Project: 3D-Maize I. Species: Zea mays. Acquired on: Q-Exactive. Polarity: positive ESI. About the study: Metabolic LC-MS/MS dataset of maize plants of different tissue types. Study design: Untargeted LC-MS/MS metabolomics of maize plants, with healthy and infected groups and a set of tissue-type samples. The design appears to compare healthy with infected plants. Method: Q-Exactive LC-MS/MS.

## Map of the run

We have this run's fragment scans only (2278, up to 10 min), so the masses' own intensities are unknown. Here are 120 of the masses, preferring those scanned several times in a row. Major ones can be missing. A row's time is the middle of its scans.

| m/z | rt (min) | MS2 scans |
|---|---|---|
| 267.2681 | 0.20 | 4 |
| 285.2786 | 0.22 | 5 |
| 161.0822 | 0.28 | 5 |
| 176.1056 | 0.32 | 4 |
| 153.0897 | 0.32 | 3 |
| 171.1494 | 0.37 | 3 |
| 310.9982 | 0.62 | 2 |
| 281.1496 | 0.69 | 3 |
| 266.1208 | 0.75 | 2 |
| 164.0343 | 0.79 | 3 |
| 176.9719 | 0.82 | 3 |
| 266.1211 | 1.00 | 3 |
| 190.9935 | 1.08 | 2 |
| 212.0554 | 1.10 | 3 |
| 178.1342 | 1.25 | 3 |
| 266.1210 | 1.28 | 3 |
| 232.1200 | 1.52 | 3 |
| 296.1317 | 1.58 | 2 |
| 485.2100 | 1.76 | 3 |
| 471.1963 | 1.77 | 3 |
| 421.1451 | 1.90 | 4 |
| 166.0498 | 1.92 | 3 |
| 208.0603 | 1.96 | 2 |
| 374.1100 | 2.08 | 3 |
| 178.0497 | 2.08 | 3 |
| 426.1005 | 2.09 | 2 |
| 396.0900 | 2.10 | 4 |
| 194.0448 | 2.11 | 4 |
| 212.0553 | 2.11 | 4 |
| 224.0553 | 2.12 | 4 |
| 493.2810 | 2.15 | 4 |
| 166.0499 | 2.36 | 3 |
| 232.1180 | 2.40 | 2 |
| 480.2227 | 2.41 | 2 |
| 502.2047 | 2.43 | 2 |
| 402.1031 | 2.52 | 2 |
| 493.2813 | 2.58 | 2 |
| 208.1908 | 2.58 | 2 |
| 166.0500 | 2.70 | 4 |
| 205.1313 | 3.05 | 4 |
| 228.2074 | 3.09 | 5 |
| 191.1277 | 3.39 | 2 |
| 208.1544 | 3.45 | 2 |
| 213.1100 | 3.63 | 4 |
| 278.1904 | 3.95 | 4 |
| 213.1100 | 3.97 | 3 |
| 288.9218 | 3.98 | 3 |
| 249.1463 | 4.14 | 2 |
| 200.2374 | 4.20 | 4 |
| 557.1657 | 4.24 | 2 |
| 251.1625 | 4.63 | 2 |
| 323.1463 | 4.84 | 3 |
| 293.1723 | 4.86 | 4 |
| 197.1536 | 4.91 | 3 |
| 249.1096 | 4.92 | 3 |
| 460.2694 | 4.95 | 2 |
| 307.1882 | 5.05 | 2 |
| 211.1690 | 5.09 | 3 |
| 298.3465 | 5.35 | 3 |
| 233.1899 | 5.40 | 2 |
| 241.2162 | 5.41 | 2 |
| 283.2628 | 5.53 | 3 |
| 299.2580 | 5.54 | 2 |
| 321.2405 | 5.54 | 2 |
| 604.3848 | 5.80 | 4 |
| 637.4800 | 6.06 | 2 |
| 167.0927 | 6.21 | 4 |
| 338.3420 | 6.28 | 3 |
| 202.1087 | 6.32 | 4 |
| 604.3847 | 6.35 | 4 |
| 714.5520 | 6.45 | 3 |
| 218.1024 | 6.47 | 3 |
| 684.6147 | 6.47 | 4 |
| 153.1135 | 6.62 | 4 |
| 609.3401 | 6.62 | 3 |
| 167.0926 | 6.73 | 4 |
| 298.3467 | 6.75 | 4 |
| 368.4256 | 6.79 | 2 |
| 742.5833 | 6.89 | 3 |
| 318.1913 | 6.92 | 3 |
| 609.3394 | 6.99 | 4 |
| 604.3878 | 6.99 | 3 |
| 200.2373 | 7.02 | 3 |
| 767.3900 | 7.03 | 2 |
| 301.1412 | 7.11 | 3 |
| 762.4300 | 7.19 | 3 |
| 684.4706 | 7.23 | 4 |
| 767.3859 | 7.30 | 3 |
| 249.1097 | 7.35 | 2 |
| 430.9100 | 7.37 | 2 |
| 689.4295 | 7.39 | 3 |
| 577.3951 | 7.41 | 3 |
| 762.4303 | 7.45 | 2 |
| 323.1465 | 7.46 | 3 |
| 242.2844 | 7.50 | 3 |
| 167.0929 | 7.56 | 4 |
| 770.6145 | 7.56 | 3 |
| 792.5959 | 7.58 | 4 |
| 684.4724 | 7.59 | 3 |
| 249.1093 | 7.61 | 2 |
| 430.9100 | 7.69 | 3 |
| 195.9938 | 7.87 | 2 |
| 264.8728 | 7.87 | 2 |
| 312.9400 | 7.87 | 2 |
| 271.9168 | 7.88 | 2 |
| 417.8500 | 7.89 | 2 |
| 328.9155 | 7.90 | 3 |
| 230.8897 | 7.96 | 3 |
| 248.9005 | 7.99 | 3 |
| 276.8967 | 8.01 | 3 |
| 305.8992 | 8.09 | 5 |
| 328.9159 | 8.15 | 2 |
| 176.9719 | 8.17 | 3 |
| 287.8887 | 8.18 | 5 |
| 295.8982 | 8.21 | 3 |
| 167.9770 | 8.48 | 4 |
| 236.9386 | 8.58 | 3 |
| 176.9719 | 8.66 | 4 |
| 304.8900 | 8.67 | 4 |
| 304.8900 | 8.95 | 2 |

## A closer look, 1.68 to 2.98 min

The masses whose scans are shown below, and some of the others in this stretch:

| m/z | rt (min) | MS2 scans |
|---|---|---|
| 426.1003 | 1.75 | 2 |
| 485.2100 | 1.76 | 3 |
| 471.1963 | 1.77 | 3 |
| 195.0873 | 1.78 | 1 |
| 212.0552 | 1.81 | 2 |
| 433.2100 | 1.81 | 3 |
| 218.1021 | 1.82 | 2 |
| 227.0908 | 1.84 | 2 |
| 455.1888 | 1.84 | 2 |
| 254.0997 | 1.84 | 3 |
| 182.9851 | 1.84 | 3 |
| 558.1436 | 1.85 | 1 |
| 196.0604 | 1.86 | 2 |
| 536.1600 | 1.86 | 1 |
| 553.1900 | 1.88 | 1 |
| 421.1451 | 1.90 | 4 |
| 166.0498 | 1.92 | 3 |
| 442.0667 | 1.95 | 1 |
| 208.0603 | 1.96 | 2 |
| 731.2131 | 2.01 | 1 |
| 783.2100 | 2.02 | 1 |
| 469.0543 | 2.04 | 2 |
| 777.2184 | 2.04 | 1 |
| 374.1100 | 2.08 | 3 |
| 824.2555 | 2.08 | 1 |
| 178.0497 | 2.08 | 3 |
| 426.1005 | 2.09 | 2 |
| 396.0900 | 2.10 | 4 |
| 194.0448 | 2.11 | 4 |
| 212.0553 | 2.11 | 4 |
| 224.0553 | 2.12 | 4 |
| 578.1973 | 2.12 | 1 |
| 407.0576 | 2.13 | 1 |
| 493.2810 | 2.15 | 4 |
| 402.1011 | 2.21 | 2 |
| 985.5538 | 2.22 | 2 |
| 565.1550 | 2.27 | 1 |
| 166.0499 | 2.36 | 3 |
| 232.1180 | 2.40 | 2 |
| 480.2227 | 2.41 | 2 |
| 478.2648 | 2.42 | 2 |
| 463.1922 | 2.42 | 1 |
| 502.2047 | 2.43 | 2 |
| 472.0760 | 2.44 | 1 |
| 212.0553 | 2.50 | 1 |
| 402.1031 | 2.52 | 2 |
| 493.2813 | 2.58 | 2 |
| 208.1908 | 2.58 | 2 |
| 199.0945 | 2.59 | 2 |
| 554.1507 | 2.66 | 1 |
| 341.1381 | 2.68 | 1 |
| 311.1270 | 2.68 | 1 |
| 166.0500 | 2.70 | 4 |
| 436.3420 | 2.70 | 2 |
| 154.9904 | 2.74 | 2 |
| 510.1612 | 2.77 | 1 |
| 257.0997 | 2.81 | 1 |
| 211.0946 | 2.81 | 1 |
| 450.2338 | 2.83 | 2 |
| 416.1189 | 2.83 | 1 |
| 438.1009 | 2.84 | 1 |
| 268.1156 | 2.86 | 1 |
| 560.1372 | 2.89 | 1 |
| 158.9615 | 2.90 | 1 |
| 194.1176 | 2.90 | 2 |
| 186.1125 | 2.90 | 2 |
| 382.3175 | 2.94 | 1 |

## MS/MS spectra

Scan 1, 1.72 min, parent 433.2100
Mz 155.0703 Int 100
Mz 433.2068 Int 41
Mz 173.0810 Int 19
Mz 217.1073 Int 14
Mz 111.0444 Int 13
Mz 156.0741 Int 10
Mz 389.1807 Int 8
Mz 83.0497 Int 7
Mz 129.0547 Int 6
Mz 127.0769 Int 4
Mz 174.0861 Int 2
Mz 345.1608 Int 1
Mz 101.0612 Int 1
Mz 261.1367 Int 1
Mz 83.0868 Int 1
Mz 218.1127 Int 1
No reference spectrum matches. Formula: undetermined. Low-mass fragments fit 111.0444 C6H7O2+, 83.0497 C5H7O+.

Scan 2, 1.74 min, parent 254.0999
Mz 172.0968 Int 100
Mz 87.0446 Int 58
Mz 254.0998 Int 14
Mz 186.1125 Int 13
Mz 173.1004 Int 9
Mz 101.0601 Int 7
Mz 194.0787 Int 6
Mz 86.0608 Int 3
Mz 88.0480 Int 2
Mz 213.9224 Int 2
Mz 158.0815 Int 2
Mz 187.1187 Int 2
[M+Na]+ of C10H17NO5; best candidate, uncertain: 2-[acetyl(2-acetyloxyethyl)amino]ethyl acetate, CC(=O)OCCN(CCOC(C)=O)C(C)=O. Class: Carboxylic acids and derivatives.
Structure candidates for C10H17NO5 [M+Na]+, most likely first:
- 2-[acetyl(2-acetyloxyethyl)amino]ethyl acetate, CC(=O)OCCN(CCOC(C)=O)C(C)=O, p=0.65
- something else, p=0.35
Peak assignments:
- 254.0998 = C10H17NNaO5+ precursor
- 194.0787 = C8H13NNaO3+ loss of C2H4O2
- 186.1125 = C9H16NO3+ loss of CHNaO2
- 172.0968 = C8H14NO3+ loss of C2H3NaO2
- 101.0601 = C5H9O2+
- 87.0446 = C4H7O2+

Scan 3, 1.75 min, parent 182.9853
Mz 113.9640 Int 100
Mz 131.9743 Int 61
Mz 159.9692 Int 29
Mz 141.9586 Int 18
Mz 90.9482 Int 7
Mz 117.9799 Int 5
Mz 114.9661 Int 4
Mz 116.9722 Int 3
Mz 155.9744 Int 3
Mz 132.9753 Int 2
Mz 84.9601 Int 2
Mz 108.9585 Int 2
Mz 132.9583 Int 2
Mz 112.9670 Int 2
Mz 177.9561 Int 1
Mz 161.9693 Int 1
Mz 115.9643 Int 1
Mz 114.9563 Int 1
Reads as inorganic or metal-containing ion.

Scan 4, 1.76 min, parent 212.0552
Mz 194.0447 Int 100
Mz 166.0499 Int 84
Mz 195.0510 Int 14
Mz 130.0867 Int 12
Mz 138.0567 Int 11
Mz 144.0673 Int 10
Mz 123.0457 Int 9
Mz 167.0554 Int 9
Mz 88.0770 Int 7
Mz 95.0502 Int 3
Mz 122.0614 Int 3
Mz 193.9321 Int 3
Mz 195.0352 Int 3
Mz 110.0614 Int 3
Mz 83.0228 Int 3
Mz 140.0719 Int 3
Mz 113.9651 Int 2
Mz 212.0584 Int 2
[M+H]+ of C9H9NO5; best candidate, uncertain: DIMBOA, COc1ccc2c(c1)OC(O)C(=O)N2O. This scan alone may not settle the call.
Structure candidates for C9H9NO5 [M+H]+, most likely first:
- DIMBOA, COc1ccc2c(c1)OC(O)C(=O)N2O, p=0.52
- N-hydroxy-N-(2-hydroxy-4-methoxyphenyl)-2-oxoacetamide, COc1ccc(N(O)C(=O)C=O)c(O)c1, p=0.04
- something else, p=0.44
Peak assignments:
- 212.0584 = C9H10NO5+ precursor
- 194.0447 = C9H8NO4+ loss of H2O
- 166.0499 = C8H8NO3+ loss of CH2O2

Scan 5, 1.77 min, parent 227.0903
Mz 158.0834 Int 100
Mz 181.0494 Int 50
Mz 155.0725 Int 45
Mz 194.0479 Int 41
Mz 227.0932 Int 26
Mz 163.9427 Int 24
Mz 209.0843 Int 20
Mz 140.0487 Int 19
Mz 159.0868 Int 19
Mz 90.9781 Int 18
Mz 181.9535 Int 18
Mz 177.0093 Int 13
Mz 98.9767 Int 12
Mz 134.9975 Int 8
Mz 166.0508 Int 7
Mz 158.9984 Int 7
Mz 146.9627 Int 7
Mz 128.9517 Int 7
Ion formula probably C11H15O5+. This scan alone may not settle the call. Much of the strong signal is not assigned to this ion.

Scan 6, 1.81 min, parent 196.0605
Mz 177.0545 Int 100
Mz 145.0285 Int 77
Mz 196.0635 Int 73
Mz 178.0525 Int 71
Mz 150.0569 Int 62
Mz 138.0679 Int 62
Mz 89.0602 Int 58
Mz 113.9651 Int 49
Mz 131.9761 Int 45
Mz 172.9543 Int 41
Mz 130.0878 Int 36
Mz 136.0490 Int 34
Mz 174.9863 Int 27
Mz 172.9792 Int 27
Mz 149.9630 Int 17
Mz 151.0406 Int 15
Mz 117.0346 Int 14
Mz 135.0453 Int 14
Ion formula probably C9H10NO4+.

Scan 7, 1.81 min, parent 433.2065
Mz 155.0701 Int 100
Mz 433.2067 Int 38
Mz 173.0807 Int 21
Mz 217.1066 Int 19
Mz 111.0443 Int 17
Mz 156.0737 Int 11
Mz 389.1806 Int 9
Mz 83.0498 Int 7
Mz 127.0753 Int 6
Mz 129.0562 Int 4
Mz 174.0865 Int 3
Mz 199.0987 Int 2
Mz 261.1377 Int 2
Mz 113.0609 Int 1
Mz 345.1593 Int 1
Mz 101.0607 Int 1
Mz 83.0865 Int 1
[M+H]+ of C20H32O10; best candidate, uncertain: 1,4,7,14,17,20-hexaoxacyclohexacosane-8,13,21,26-tetrone, O=C1CCCCC(=O)OCCOCCOC(=O)CCCCC(=O)OCCOCCO1. Class: Carboxylic acids and derivatives.
Structure candidates for C20H32O10 [M+H]+, most likely first:
- 1,4,7,14,17,20-hexaoxacyclohexacosane-8,13,21,26-tetrone, O=C1CCCCC(=O)OCCOCCOC(=O)CCCCC(=O)OCCOCCO1, p=0.67
- something else, p=0.33
Peak assignments:
- 433.2067 = C20H33O10+ precursor
- 389.1806 = C18H29O9+ loss of C2H4O
- 173.0807 = C8H13O4+
- 155.0701 = C8H11O3+
- 127.0753 = C7H11O2+
- 111.0443 = C6H7O2+
- 83.0498 = C5H7O+

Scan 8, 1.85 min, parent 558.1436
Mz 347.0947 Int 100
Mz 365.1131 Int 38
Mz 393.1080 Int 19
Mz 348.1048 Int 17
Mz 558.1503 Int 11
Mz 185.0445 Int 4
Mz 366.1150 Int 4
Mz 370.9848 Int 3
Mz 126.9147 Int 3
Likely formula C21H29NO15 ([M+Na]+, ion C21H29NNaO15+).
Structure candidates for C21H29NO15 [M+Na]+, most likely first:
- COc1ccc2c(c1)OC(OC1OC(COC3OC(CO)C(O)C(O)C3O)C(O)C(O)C1O)C(=O)N2O (in silico), p=0.07
- COc1ccc2c(c1)OC(OC1OC(CO)C(OC3OC(CO)C(O)C(O)C3O)C(O)C1O)C(=O)N2O (in silico), p=0.05
- something else, p=0.88
Peak assignments:
- 558.1503 = C21H29NNaO15+ precursor
- 393.1080 = C18H19NO9+•
- 365.1131 = C17H19NO8+•
- 347.0947 = C12H20NaO10+
- 185.0445 = C8H9O5+

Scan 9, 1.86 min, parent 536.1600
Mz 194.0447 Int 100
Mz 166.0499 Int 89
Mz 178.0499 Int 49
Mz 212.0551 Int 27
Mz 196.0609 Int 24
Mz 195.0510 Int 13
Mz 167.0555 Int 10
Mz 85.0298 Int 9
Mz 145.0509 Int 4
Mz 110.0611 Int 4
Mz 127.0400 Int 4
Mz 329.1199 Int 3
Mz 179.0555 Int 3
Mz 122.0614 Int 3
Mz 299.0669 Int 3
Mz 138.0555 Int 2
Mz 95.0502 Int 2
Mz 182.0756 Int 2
Comes out with scan 8, and the two masses fit one molecule, C21H29NO15, as [M+Na]+ there and [M+H]+ here. So this ion is probably C21H30NO15+.
Structure candidates for C21H29NO15 [M+H]+, most likely first:
- DIBOA dihexose, COc1ccc2c(c1)OC(OC1OC(CO)C(O)C(OC3OC(CO)C(O)C(O)C3O)C1O)C(=O)N2O, p=0.14
- COc1ccc2c(c1)OC(OC1OC(CO)C(OC3OC(CO)C(O)C(O)C3O)C(O)C1O)C(=O)N2O (in silico), p=0.04
- something else, p=0.82
Peak assignments:
- 196.0609 = C9H10NO4+
- 194.0447 = C9H8NO4+
- 178.0499 = C9H8NO3+
- 166.0499 = C8H8NO3+
- 145.0509 = C6H9O4+

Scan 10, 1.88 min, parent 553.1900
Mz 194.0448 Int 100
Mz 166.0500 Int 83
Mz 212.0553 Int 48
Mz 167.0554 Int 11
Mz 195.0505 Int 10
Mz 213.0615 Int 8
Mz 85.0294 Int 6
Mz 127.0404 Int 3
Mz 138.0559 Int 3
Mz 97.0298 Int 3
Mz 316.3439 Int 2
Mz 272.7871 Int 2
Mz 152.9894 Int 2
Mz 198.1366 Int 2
Appears at about the same time as scan 8, and the two masses fit one molecule, C21H29NO15, as [M+Na]+ there and [M+NH4]+ here. [M+NH4]+ of C21H29NO15; a weak lead is DIBOA dihexose, COc1ccc2c(c1)OC(OC1OC(CO)C(O)C(OC3OC(CO)C(O)C(O)C3O)C1O)C(=O)N2O or something close to it.
Structure candidates for C21H29NO15 [M+NH4]+, most likely first:
- DIBOA dihexose, COc1ccc2c(c1)OC(OC1OC(CO)C(O)C(OC3OC(CO)C(O)C(O)C3O)C1O)C(=O)N2O, p=0.26
- COc1ccc2c(c1)OC(OC1OC(CO)C(O)C(O)C1O)C(=O)N2OC1OC(CO)C(O)C(O)C1O, p=0.13
- COc1ccc2c(c1)OC(OC1OC(COC3OC(CO)C(O)C(O)C3O)C(O)C(O)C1O)C(=O)N2O (in silico), p=0.05
- COc1ccc2c(c1)OC(OC1OC(CO)C(OC3OC(CO)C(O)C(O)C3O)C(O)C1O)C(=O)N2O (in silico), p=0.03
- DIMBOA + O-Hex-Hex, COc1ccc2c(c1)OC(OC1OC(CO)C(O)C(O)C1OC1OC(CO)C(O)C(O)C1O)C(=O)N2O (in silico), p=0.03
- something else, p=0.50
Peak assignments:
- 212.0553 = C9H10NO5+
- 194.0448 = C9H8NO4+
- 166.0500 = C8H8NO3+
- 85.0294 = C4H5O2+

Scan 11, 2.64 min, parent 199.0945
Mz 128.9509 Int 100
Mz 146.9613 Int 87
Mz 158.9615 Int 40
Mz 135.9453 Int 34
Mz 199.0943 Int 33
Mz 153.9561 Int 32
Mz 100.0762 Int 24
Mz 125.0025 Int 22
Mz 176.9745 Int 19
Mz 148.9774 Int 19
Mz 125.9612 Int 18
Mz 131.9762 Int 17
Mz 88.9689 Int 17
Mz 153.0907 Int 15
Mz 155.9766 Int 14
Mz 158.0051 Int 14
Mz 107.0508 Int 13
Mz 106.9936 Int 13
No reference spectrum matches. Formula: undetermined. Neutral losses: CH2O2 to 153.0907.

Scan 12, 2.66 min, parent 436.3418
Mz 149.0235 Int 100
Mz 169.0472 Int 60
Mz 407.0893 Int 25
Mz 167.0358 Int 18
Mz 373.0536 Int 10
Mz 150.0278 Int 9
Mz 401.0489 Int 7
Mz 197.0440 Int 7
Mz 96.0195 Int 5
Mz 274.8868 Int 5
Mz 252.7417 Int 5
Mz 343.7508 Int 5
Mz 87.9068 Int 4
Ion formula probably C26H46NO4+.

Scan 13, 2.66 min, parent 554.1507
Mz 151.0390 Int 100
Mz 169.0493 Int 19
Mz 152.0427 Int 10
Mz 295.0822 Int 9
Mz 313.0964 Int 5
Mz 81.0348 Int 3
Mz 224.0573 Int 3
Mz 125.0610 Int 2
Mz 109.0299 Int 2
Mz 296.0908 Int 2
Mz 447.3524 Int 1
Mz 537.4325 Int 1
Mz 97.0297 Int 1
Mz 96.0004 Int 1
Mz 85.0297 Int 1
Ion formula probably C24H28NO14+.
Peak assignments:
- 295.0822 = C14H15O7+
- 169.0493 = C8H9O4+
- 151.0390 = C8H7O3+

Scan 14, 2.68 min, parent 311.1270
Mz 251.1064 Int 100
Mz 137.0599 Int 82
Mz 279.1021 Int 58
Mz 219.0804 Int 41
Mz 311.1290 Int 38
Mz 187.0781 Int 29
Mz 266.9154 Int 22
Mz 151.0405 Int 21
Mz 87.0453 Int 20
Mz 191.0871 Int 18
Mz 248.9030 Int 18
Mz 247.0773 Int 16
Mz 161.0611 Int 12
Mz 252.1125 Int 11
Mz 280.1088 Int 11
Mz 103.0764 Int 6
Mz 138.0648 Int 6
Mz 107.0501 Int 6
Ion formula C19H19O4+; adduct and structure open. This scan alone may not settle the call.
Peak assignments:
- 311.1290 = C19H19O4+ precursor
- 279.1021 = C18H15O3+ loss of CH4O
- 247.0773 = C17H11O2+
- 219.0804 = C16H11O+ loss of C3H8O3
- 191.0871 = C15H11+
- 161.0611 = C10H9O2+
- 151.0405 = C8H7O3+
- 137.0599 = C8H9O2+
- 107.0501 = C7H7O+
- 103.0764 = C5H11O2+
- 87.0453 = C4H7O2+

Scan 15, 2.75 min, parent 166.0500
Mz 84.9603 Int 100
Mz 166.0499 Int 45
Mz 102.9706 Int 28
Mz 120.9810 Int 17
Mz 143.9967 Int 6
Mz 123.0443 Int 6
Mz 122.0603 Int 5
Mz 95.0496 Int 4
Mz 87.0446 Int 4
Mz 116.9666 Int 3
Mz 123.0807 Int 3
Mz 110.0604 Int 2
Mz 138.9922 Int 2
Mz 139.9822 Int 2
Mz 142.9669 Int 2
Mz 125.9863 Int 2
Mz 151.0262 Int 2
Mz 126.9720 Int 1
Ion formula probably C8H8NO3+. May be an in-source fragment. Much of the strong signal is not assigned to this ion.

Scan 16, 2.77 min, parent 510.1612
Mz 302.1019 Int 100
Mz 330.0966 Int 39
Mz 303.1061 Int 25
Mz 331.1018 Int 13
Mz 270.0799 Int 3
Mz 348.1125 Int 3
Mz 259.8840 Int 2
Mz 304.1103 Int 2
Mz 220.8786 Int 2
Ion formula probably C23H28NO12+.
Peak assignments:
- 330.0966 = C14H18O9+•
- 302.1019 = C13H18O8+•

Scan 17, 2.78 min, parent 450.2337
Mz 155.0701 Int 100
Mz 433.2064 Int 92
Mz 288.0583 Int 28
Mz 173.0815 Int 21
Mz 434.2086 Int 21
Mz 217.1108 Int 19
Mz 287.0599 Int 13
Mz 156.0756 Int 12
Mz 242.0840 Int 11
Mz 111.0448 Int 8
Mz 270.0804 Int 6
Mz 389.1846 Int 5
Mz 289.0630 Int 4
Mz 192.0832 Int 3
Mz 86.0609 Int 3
[M+NH4]+ of C20H32O10, probably 1,4,7,14,17,20-hexaoxacyclohexacosane-8,13,21,26-tetrone, O=C1CCCCC(=O)OCCOCCOC(=O)CCCCC(=O)OCCOCCO1.

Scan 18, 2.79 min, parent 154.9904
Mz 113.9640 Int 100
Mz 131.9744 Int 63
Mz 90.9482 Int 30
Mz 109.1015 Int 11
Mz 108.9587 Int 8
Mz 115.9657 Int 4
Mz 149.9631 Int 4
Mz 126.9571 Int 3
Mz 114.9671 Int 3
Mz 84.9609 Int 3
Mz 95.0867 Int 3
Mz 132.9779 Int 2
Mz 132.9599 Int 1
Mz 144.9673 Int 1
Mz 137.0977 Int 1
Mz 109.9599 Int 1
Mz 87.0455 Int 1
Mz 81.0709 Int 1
Reads as inorganic or metal-containing ion.

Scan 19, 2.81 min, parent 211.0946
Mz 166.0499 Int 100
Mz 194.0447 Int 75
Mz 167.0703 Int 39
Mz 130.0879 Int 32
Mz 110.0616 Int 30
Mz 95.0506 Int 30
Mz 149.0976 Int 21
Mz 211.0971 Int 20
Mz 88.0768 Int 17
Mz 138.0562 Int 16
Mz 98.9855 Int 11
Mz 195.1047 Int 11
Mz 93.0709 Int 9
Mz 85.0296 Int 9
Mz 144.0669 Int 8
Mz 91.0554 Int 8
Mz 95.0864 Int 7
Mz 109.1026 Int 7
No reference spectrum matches. Formula: undetermined. Low-mass fragments fit 95.0864 C7H11+.

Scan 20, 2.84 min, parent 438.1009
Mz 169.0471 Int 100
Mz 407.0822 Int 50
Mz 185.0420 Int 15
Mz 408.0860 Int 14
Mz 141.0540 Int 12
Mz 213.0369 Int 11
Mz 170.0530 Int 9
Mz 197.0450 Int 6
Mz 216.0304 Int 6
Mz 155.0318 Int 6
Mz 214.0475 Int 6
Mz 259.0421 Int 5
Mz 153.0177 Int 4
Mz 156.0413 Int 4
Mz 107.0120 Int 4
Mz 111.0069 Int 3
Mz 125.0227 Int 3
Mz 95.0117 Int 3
Likely formula C17H21NO11 ([M+Na]+, ion C17H21NNaO11+). Another ion of the same compound would help confirm this.
Peak assignments:
- 407.0822 = C16H18NNaO10+•
- 216.0304 = C11H6NO4+
- 214.0475 = C10H9NNaO3+
- 213.0369 = C7H10NaO6+
- 197.0450 = C9H9O5+
- 185.0420 = C6H10NaO5+
- 169.0471 = C6H10NaO4+
- 155.0318 = C5H8NaO4+

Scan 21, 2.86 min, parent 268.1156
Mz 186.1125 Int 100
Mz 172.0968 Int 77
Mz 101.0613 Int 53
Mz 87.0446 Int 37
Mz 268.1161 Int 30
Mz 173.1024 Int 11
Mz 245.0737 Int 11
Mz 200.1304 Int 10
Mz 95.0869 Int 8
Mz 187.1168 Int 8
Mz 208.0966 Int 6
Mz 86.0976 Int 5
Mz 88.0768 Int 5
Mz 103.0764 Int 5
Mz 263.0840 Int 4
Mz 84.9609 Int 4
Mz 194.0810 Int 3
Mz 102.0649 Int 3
Likely formula C11H19NO5 ([M+Na]+, ion C11H19NNaO5+). Class: Carboxylic acids and derivatives. Another ion of the same compound would help confirm this.
Peak assignments:
- 268.1161 = C11H19NNaO5+ precursor
- 208.0966 = C11H14NO3+
- 186.1125 = C9H16NO3+ loss of C2H3NaO2
- 172.0968 = C8H14NO3+ loss of C3H5NaO2
- 103.0764 = C5H11O2+
- 95.0869 = C7H11+
- 88.0768 = C4H10NO+
- 87.0446 = C4H7O2+
- 86.0976 = C5H12N+

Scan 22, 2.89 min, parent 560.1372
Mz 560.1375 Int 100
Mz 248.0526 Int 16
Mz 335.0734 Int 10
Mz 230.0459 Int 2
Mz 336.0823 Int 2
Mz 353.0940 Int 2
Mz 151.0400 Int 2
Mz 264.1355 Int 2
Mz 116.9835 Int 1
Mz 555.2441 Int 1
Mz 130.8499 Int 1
Ion formula probably C24H27NNaO13+.
Structure candidates for C24H27NO13 [M+Na]+, most likely first:
- COc1cc(C(=O)OCC2OC(OC3OC=C(C(=O)O)C4CC=C(C(N)=O)C34)C(O)C(O)C2O)ccc1O (in silico), p=0.12
- COc1cc(C(=O)OCC2OC(Oc3ccc(C(=O)NCC(=O)O)cc3OC)C(O)C(O)C2O)ccc1O (in silico), p=0.03
- COc1cc(C(=O)OC2C(O)C(CO)OC(OC3OC=C(C(N)=O)C4CC=C(C(=O)O)C34)C2O)ccc1O (in silico), p=0.03
- something else, p=0.82
Peak assignments:
- 560.1375 = C24H27NNaO13+ precursor
- 336.0823 = C14H17NaO8+•
- 264.1355 = C15H20O4+•
- 248.0526 = C9H12O8+•
- 230.0459 = C12H8NO4+
- 151.0400 = C8H7O3+

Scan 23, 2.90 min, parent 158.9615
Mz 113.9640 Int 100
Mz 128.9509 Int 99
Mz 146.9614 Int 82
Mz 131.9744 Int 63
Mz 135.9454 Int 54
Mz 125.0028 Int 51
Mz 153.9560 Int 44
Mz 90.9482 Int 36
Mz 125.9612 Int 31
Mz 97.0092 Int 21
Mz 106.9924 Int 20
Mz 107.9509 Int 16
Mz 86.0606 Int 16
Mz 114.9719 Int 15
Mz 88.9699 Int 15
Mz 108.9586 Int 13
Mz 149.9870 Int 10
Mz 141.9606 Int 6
Reads as salt cluster ion.

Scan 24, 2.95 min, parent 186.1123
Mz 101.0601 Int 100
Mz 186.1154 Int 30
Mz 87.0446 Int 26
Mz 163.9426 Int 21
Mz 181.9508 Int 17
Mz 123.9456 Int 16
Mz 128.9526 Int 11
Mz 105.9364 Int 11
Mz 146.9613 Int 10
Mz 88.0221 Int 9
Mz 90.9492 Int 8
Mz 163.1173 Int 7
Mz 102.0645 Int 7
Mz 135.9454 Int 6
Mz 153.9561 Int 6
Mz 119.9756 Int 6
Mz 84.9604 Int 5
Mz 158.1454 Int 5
Ion formula probably C9H16NO3+.
Peak assignments:
- 186.1154 = C9H16NO3+ precursor
- 101.0601 = C5H9O2+ loss of C4H7NO
- 87.0446 = C4H7O2+ loss of C5H9NO

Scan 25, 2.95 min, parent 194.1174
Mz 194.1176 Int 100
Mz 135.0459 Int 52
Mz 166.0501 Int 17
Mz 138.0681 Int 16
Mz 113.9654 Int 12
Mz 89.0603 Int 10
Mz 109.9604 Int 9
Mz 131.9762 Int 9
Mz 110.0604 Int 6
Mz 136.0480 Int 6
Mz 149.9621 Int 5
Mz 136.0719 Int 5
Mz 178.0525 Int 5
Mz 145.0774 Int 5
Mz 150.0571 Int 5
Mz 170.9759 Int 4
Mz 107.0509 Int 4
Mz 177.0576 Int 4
Ion formula C11H16NO2+; adduct and structure open. This scan alone may not settle the call.

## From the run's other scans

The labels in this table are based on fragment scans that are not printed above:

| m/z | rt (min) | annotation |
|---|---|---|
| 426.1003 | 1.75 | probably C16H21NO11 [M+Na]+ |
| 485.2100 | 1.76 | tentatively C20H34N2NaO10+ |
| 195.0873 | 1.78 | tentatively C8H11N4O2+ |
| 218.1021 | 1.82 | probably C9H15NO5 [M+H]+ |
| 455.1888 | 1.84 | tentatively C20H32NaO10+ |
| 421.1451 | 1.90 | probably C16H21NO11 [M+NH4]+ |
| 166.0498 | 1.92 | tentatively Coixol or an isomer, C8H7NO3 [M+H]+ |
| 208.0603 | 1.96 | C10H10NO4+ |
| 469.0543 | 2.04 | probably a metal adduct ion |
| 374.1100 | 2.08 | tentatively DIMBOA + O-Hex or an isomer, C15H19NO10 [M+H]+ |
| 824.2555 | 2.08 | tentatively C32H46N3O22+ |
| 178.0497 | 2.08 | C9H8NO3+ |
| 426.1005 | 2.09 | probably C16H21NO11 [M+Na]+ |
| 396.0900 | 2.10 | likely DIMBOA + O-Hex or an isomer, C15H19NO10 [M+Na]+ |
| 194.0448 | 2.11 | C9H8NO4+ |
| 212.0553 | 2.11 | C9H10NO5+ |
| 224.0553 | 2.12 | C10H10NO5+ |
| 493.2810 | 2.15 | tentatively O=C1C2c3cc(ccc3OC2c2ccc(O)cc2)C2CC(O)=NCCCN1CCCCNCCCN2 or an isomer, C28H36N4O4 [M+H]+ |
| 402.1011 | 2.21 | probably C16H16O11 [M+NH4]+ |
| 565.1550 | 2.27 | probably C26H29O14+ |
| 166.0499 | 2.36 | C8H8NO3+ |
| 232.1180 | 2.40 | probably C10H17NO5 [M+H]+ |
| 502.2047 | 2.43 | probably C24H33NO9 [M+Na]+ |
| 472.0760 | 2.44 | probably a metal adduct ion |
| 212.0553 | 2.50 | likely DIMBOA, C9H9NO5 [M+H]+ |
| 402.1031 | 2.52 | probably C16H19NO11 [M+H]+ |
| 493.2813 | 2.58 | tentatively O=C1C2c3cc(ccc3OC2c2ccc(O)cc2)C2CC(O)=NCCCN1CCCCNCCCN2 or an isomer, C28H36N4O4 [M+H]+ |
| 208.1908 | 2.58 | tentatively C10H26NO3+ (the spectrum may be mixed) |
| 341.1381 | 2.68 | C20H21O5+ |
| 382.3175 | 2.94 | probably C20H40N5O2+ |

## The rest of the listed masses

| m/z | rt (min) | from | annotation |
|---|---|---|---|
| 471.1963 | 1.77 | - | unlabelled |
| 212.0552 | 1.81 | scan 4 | tentatively DIMBOA, C9H9NO5 [M+H]+ |
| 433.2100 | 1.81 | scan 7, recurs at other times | tentatively 1,4,7,14,17,20-hexaoxacyclohexacosane-8,13,21,26-tetrone, C20H32O10 [M+H]+, usually a lab contaminant (perhaps background, or a peak's tail) |
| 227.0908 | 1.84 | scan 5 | tentatively C11H15O5+ (the spectrum may be mixed) |
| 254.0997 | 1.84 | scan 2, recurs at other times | tentatively 2-[acetyl(2-acetyloxyethyl)amino]ethyl acetate, C10H17NO5 [M+Na]+, usually a lab contaminant (perhaps background, or a peak's tail) |
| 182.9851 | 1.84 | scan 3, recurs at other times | probably an inorganic or metal-containing ion (perhaps background, or a peak's tail) |
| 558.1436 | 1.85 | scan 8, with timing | probably [M+Na]+ of the molecule that gives 553.1900 (tentatively DIBOA dihexose or an isomer) |
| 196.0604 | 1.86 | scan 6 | tentatively C9H10NO4+ |
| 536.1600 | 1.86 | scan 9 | probably C21H29NO15 [M+H]+ |
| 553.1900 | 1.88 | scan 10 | tentatively DIBOA dihexose or an isomer, C21H29NO15 [M+NH4]+ |
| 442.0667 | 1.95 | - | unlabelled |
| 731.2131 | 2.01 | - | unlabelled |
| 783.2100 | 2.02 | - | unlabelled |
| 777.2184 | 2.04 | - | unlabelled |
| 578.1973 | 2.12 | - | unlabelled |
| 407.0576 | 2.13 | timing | probably [M+Na]+ of the molecule that gives 402.1011 (C16H16O11) |
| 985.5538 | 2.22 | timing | probably [2M+H]+ of the molecule that gives 493.2810 (C28H36N4O4) |
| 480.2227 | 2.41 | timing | probably [M+H]+ of the molecule that gives 502.2047 (C24H33NO9) |
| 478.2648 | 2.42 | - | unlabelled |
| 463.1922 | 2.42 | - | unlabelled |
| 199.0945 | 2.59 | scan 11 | unlabelled |
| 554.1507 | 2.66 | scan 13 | tentatively C24H28NO14+ |
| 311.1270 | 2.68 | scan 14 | probably C19H19O4+ |
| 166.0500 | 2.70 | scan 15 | tentatively C8H8NO3+ (the spectrum may be mixed) |
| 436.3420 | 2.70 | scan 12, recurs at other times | tentatively C26H46NO4+ (perhaps background, or a peak's tail) |
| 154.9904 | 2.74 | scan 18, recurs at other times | probably an inorganic or metal-containing ion (perhaps background, or a peak's tail) |
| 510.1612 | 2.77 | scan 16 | tentatively C23H28NO12+ |
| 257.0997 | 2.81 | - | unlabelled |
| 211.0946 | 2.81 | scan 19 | unlabelled |
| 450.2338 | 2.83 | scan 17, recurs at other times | likely 1,4,7,14,17,20-hexaoxacyclohexacosane-8,13,21,26-tetrone, C20H32O10 [M+NH4]+, usually a lab contaminant (perhaps background, or a peak's tail) |
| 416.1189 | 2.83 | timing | probably [M+H]+ of the molecule that gives 438.1009 (C17H21NO11) |
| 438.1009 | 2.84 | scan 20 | probably C17H21NO11 [M+Na]+ |
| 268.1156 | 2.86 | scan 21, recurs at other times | probably C11H19NO5 [M+Na]+ (perhaps background, or a peak's tail) |
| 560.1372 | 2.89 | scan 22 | tentatively C24H27NNaO13+ |
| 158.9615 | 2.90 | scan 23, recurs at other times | probably a salt cluster ion (perhaps background, or a peak's tail) |
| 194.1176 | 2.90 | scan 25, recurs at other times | probably C11H16NO2+ (perhaps background, or a peak's tail) |
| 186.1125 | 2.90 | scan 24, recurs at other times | tentatively C9H16NO3+ (perhaps background, or a peak's tail) |

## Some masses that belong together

- At 1.88 min, 2 masses probably come from one molecule, tentatively DIBOA dihexose or an isomer (C21H29NO15): 553.1900 [M+NH4]+ and 558.1436 [M+Na]+.
- At 2.15 min, 2 masses probably come from one molecule, tentatively O=C1C2c3cc(ccc3OC2c2ccc(O)cc2)C2CC(O)=NCCCN1CCCCNCCCN2 or an isomer (C28H36N4O4): 493.2810 [M+H]+ and 985.5538 [2M+H]+.
- At 2.21 min, 2 masses probably come from one molecule, C16H16O11: 402.1011 [M+NH4]+ and 407.0576 [M+Na]+.
- At 2.43 min, 2 masses probably come from one molecule, C24H33NO9: 502.2047 [M+Na]+ and 480.2227 [M+H]+.
- At 2.84 min, 2 masses probably come from one molecule, C17H21NO11: 438.1009 [M+Na]+ and 416.1189 [M+H]+.